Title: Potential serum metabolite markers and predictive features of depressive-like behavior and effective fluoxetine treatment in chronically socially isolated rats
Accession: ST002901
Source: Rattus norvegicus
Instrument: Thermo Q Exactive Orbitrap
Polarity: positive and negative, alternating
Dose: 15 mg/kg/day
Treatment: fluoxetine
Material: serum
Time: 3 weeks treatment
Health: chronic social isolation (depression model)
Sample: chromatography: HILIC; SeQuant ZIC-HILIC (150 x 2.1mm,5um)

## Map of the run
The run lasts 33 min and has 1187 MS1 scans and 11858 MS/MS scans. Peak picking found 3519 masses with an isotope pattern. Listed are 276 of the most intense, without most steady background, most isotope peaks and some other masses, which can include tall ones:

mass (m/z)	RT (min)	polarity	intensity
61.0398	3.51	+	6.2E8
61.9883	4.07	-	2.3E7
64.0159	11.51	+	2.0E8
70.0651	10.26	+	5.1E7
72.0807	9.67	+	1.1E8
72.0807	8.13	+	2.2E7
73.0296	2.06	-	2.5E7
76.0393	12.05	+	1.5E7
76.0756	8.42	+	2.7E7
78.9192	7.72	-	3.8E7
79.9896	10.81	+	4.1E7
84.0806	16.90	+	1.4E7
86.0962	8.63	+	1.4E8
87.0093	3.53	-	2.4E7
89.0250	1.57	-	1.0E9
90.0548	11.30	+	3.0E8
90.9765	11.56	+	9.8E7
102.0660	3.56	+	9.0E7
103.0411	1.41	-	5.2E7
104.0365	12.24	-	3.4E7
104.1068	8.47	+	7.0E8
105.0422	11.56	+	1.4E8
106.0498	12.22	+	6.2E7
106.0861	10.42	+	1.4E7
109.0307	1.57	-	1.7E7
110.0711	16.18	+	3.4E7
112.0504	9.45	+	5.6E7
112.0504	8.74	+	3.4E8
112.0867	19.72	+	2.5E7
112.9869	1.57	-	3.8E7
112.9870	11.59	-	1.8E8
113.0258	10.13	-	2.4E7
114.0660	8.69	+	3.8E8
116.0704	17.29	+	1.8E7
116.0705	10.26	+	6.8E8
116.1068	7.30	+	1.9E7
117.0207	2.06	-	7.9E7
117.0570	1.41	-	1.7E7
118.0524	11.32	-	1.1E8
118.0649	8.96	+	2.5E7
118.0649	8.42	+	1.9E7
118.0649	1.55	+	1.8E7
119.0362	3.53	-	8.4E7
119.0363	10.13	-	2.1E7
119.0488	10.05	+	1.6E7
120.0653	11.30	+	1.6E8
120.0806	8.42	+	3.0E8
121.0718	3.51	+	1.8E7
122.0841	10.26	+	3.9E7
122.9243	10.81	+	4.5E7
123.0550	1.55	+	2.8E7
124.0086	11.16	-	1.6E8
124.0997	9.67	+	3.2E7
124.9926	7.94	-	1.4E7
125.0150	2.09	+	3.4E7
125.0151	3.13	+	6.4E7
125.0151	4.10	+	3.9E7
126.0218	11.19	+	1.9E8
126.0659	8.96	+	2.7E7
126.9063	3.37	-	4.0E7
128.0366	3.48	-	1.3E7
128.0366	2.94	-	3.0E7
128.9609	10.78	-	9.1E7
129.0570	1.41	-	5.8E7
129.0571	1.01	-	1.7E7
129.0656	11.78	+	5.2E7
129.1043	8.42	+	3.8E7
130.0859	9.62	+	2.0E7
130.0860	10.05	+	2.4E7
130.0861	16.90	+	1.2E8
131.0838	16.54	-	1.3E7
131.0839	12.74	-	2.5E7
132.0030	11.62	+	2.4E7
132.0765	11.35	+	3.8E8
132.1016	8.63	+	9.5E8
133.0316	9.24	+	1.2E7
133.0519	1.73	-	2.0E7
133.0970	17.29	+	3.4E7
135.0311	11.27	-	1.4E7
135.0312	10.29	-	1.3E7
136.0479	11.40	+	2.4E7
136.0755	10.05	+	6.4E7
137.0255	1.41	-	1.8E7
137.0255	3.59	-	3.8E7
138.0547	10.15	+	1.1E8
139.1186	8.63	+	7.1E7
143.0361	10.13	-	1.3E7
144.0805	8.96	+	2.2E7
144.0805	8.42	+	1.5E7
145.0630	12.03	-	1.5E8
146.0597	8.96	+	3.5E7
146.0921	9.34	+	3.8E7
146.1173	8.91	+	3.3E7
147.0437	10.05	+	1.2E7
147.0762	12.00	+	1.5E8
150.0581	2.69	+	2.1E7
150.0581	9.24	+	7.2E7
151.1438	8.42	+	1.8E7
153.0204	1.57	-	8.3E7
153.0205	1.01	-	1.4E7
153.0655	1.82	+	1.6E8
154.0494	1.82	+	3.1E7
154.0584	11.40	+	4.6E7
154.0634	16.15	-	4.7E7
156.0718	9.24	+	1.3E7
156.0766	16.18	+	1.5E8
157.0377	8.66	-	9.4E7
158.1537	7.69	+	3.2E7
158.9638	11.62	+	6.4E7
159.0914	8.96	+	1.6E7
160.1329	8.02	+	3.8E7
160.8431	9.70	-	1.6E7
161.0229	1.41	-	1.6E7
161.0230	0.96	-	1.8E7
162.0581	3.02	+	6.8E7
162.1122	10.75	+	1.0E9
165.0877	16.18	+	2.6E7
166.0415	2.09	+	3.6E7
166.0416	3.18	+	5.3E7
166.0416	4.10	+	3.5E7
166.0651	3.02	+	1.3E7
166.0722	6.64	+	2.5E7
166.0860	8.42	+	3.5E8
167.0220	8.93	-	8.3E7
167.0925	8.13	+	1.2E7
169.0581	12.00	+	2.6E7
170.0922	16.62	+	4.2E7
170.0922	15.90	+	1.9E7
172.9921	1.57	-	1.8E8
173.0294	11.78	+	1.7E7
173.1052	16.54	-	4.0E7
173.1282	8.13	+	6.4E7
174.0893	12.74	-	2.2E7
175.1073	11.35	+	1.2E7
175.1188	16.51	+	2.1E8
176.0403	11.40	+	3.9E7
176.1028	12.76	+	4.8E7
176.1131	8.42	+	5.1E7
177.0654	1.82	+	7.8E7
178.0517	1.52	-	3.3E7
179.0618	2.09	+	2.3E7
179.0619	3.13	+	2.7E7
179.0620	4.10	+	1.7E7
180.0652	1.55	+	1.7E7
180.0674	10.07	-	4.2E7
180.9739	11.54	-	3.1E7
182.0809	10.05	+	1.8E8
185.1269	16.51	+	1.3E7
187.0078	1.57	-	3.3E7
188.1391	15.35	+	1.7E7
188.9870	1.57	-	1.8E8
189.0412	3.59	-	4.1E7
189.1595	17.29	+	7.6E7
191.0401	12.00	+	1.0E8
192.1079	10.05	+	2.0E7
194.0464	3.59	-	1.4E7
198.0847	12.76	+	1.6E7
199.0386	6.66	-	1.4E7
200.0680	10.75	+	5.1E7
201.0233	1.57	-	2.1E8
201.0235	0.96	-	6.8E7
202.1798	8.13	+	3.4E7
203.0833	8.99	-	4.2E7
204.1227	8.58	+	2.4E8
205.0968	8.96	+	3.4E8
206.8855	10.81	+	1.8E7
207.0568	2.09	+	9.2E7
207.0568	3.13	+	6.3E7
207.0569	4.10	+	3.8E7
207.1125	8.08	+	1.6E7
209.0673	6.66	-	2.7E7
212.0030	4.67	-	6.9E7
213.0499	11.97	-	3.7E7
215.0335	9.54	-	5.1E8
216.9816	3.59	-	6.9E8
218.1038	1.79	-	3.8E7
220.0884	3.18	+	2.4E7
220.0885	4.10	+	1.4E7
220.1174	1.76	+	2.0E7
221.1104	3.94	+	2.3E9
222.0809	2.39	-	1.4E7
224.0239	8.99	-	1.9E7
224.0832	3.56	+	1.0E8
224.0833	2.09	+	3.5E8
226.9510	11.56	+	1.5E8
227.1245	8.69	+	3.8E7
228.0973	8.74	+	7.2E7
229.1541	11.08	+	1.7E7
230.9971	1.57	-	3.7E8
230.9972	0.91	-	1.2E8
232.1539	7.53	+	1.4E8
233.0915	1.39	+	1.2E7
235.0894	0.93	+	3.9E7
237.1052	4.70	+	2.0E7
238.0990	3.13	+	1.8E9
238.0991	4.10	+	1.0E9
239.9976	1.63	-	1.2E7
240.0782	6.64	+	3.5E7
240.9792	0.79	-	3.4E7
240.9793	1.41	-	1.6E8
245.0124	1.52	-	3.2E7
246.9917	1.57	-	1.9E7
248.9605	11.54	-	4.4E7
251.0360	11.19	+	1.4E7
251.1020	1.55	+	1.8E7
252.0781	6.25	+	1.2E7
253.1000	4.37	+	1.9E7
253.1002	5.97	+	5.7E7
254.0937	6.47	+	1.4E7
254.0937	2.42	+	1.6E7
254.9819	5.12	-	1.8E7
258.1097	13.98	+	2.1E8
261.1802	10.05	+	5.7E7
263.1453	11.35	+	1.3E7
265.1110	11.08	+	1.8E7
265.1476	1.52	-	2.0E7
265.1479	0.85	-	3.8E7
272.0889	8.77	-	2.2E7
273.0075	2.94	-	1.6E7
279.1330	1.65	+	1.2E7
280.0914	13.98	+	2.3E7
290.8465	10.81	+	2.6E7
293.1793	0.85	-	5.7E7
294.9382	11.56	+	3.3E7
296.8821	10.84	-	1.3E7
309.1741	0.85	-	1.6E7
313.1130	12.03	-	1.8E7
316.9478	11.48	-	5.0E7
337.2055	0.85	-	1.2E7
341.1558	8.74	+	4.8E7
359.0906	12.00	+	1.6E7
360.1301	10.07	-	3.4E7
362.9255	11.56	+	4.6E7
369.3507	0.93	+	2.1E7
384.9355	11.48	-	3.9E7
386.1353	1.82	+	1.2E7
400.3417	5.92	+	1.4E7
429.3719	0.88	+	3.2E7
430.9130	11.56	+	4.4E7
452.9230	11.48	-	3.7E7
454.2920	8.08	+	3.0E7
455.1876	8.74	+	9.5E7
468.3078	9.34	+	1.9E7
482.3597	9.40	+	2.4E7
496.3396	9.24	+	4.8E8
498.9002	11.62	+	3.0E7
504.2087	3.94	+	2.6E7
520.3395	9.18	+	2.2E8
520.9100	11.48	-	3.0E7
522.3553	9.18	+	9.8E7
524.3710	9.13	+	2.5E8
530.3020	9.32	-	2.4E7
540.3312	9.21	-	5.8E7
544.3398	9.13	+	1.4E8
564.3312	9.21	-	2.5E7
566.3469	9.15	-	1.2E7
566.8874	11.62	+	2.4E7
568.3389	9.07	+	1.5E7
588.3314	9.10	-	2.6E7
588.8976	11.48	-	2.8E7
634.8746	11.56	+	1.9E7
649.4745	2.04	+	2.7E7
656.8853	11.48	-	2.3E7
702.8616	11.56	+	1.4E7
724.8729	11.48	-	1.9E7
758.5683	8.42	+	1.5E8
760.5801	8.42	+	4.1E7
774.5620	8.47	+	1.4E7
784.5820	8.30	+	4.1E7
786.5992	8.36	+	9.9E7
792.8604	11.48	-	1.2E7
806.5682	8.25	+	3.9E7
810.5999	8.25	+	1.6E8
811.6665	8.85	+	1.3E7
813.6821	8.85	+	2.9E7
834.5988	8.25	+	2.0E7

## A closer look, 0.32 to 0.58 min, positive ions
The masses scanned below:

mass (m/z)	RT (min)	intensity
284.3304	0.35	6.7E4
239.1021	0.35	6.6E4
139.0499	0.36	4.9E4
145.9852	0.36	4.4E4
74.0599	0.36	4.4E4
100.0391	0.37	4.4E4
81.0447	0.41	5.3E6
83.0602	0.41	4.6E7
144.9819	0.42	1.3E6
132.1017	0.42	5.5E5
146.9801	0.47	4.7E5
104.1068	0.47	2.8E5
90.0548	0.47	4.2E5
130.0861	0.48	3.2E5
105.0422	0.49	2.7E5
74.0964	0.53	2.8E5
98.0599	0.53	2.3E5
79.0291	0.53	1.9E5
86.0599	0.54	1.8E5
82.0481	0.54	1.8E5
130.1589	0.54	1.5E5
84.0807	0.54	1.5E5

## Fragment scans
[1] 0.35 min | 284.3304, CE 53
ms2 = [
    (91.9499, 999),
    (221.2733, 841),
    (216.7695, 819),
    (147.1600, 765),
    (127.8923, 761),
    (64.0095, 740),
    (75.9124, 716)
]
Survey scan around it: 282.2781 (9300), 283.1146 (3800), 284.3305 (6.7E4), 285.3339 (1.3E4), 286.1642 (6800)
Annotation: Tentative composition C19H42N+. Some main peaks are unassigned, so the spectrum may be mixed.

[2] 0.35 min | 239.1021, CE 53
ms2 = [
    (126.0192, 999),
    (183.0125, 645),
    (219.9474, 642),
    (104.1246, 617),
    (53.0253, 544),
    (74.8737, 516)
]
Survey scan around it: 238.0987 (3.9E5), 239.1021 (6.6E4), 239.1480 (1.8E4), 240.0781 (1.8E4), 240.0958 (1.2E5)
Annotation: C11H15N2O4+; most likely C11H14N2O4 as [M+H]+. No structure assigned. Some main peaks are unassigned, so the spectrum may be mixed.

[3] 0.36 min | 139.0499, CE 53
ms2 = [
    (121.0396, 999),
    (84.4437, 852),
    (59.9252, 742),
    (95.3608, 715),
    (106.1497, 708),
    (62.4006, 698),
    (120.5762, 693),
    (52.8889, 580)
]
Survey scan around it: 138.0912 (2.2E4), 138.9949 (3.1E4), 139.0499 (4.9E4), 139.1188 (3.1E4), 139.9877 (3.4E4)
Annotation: Composition C6H7N2O2+; not identified further. A better scan would help confirm this. Some main peaks are unassigned, so the spectrum may be mixed. The spectrum may be mixed.

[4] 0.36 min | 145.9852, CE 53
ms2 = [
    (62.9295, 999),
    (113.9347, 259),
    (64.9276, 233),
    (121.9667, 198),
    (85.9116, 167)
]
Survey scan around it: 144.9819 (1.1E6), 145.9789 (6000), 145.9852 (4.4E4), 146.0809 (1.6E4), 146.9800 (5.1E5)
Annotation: Reads as inorganic or metal-containing ion.

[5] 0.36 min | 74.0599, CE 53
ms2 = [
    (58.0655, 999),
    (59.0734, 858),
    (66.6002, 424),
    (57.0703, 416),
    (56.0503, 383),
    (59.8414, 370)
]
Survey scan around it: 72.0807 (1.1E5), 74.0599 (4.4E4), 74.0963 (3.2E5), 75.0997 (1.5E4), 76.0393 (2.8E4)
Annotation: C3H8NO+; most likely C3H7NO as [M+H]+. No structure assigned. The spectrum may be mixed.

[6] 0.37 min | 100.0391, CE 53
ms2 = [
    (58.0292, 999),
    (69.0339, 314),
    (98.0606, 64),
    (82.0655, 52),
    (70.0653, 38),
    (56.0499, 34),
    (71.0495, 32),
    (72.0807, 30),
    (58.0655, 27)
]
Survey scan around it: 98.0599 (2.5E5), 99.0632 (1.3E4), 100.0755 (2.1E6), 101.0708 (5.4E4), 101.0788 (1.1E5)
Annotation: Tentative composition C4H6NO2+. The spectrum may be mixed.
Annotated peaks: 58.0292: C2H4NO+

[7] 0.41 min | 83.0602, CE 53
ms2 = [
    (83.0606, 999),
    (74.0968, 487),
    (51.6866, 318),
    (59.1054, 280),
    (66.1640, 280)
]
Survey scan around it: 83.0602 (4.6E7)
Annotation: Tentative composition C4H7N2+. A better scan would help confirm this. Some main peaks are unassigned, so the spectrum may be mixed.

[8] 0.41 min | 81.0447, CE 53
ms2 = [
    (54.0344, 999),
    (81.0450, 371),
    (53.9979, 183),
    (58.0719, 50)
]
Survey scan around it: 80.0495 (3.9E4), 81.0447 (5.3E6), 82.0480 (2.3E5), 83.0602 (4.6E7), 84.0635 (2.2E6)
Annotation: C4H5N2+; most likely C4H4N2 as [M+H]+. No structure assigned.
Annotated peaks: 54.0344: C3H4N+; 81.0450: precursor
Chance of each structure for C4H4N2 [M+H]+: Pyridazine, c1ccnnc1: 0.11; Pyrimidine, c1cncnc1: 0.11; Pyrazine, c1cnccn1: 0.05; other: 0.73

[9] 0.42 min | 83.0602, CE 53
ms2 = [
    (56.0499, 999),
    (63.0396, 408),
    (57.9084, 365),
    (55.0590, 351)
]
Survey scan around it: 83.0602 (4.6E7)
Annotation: C4H7N2+; most likely C4H6N2 as [M+H]+. No structure assigned. Some main peaks are unassigned, so the spectrum may be mixed.

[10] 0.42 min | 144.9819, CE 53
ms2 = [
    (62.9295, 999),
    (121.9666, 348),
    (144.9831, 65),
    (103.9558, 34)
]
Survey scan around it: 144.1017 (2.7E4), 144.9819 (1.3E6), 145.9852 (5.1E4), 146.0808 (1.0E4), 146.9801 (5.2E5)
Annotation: Reads as inorganic or metal-containing ion.

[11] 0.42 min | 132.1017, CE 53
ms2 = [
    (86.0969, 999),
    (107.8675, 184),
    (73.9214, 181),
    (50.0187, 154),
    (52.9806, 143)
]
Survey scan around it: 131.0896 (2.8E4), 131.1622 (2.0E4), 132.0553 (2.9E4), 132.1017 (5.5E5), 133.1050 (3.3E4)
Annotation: C6H14NO2+; most likely C6H13NO2 as [M+H]+. No structure assigned. Class: Carboxylic acids and derivatives.
Annotated peaks: 86.0969: C5H12N+
Chance of each structure for C6H13NO2 [M+H]+: Isoleucine, CCC(C)C(N)C(=O)O: 0.27; Leucine, CC(C)CC(N)C(=O)O: 0.06; other: 0.67

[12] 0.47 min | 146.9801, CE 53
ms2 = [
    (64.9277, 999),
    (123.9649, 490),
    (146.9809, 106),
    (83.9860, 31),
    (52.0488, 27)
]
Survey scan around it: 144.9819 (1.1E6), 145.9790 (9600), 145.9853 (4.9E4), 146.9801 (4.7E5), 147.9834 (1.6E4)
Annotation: Reads as inorganic or metal-containing ion.

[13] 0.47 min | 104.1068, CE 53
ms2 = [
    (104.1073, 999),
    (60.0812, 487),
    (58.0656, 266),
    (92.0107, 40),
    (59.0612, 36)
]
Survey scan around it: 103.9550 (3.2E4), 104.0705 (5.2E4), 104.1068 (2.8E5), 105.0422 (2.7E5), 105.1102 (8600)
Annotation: [M]+ of C5H14NO; best candidate, uncertain: Choline, C[N+](C)(C)CCO. Class: Organonitrogen compounds.
Annotated peaks: 58.0656: C3H8N+; 60.0812: C3H10N+; 104.1073: precursor
Chance of each structure for C5H14NO [M]+: Choline, C[N+](C)(C)CCO: 0.58; other: 0.42

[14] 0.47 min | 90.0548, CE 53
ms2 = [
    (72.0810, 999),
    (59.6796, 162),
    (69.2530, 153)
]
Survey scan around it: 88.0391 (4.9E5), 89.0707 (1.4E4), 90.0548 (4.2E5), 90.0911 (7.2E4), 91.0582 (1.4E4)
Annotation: Composition C3H8NO2+; not identified further. A better scan would help confirm this. Some main peaks are unassigned, so the spectrum may be mixed.

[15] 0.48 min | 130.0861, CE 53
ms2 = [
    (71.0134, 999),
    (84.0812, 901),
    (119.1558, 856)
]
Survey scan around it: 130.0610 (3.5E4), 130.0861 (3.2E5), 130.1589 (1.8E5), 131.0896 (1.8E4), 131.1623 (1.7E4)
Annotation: C6H12NO2+; most likely C6H11NO2 as [M+H]+. No structure assigned.
Annotated peaks: 71.0134: C3H3O2+; 84.0812: C5H10N+
Chance of each structure for C6H11NO2 [M+H]+: cycloleucine, NC1(C(=O)O)CCCC1: 0.11; Pipecolic acid, O=C(O)C1CCCCN1: 0.04; other: 0.85

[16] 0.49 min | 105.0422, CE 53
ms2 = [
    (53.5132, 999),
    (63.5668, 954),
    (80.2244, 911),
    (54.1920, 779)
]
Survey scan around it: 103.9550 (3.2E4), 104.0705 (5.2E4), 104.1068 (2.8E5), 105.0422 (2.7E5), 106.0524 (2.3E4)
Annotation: Composition C4H6N2Na+; not identified further. This ion alone may not settle the call. Some main peaks are unassigned, so the spectrum may be mixed.

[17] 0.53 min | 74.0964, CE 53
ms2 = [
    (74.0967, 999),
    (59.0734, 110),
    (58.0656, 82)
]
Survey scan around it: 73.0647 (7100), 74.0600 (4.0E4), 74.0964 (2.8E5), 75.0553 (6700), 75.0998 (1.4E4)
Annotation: Composition C4H12N+; not identified further. Class: Organonitrogen compounds.
Annotated peaks: 58.0656: C3H8N+; 74.0967: precursor

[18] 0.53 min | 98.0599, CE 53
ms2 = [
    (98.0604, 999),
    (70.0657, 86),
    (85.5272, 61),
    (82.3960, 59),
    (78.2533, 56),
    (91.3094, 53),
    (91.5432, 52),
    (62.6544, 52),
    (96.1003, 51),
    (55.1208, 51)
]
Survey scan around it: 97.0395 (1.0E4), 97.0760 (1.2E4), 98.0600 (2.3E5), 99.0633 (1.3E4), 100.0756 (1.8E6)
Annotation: Composition C5H8NO+; not identified further. A better scan would help confirm this.

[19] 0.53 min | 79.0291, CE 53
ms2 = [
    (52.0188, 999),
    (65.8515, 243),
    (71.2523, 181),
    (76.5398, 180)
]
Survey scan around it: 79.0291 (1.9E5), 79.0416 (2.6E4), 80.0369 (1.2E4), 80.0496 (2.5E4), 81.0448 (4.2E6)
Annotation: C4H3N2+; most likely C4H2N2 as [M+H]+. No structure assigned. A better scan would help confirm this.
Annotated peaks: 52.0188: C3H2N+

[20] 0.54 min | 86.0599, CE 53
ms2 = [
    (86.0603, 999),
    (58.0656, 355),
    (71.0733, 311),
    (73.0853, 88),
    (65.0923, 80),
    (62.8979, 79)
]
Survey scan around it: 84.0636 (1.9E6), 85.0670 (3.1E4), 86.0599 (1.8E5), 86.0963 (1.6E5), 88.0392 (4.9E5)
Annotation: Composition C4H8NO+; not identified further.

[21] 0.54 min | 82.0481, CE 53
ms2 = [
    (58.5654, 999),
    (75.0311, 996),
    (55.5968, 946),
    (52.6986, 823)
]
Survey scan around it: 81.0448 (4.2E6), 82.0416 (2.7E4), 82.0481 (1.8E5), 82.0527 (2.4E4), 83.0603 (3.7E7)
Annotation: Tentative composition C4H5N2+. What was isolated is the M+1 isotope of that ion.

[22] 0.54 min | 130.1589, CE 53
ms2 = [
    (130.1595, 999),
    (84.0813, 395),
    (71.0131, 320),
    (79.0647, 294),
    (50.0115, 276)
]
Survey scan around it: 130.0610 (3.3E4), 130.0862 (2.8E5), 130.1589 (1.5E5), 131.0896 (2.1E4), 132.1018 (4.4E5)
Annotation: Tentative composition C8H20N+. Some main peaks are unassigned, so the spectrum may be mixed. The spectrum may be mixed.

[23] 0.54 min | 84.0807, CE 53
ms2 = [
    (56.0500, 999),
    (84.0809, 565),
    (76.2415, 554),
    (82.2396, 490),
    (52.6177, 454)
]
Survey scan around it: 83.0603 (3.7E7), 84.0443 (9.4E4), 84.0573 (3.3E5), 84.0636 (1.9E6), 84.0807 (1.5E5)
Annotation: Composition C5H10N+; not identified further. A better scan would help confirm this. The spectrum may be mixed.

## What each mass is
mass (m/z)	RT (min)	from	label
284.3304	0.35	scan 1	tentatively C19H42N+ (the spectrum may be mixed)
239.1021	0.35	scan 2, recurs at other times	probably C11H14N2O4 [M+H]+ (the spectrum may be mixed) (perhaps background, or a peak's tail)
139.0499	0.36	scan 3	probably C6H7N2O2+ (the spectrum may be mixed)
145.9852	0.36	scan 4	probably an inorganic or metal-containing ion
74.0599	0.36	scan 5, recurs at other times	probably C3H7NO [M+H]+ (the spectrum may be mixed) (perhaps background, or a peak's tail)
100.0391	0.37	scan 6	tentatively C4H6NO2+ (the spectrum may be mixed)
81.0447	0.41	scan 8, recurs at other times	probably C4H4N2 [M+H]+ (perhaps background, or a peak's tail)
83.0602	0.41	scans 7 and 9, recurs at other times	probably C4H6N2 [M+H]+ (the spectrum may be mixed) (perhaps background, or a peak's tail)
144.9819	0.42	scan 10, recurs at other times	probably an inorganic or metal-containing ion (perhaps background, or a peak's tail)
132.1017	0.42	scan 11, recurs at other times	probably C6H13NO2 [M+H]+ (perhaps background, or a peak's tail)
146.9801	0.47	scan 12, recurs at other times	probably an inorganic or metal-containing ion (perhaps background, or a peak's tail)
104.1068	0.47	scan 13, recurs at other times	tentatively Choline, C5H14NO [M]+ (perhaps background, or a peak's tail)
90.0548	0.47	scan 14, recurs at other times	probably C3H8NO2+ (the spectrum may be mixed) (perhaps background, or a peak's tail)
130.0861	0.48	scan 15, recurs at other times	probably C6H11NO2 [M+H]+ (perhaps background, or a peak's tail)
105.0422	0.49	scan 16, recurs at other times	probably C4H6N2Na+ (the spectrum may be mixed) (perhaps background, or a peak's tail)
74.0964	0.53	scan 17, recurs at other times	C4H12N+ (perhaps background, or a peak's tail)
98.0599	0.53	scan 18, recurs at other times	probably C5H8NO+ (perhaps background, or a peak's tail)
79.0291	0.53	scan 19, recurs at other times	probably C4H2N2 [M+H]+ (perhaps background, or a peak's tail)
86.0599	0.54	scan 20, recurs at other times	probably C4H8NO+ (perhaps background, or a peak's tail)
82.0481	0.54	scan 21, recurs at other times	perhaps an isotope peak of C4H5N2+ (perhaps background, or a peak's tail)
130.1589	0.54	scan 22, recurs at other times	tentatively C8H20N+ (the spectrum may be mixed) (perhaps background, or a peak's tail)
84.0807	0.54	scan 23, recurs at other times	probably C5H10N+ (the spectrum may be mixed) (perhaps background, or a peak's tail)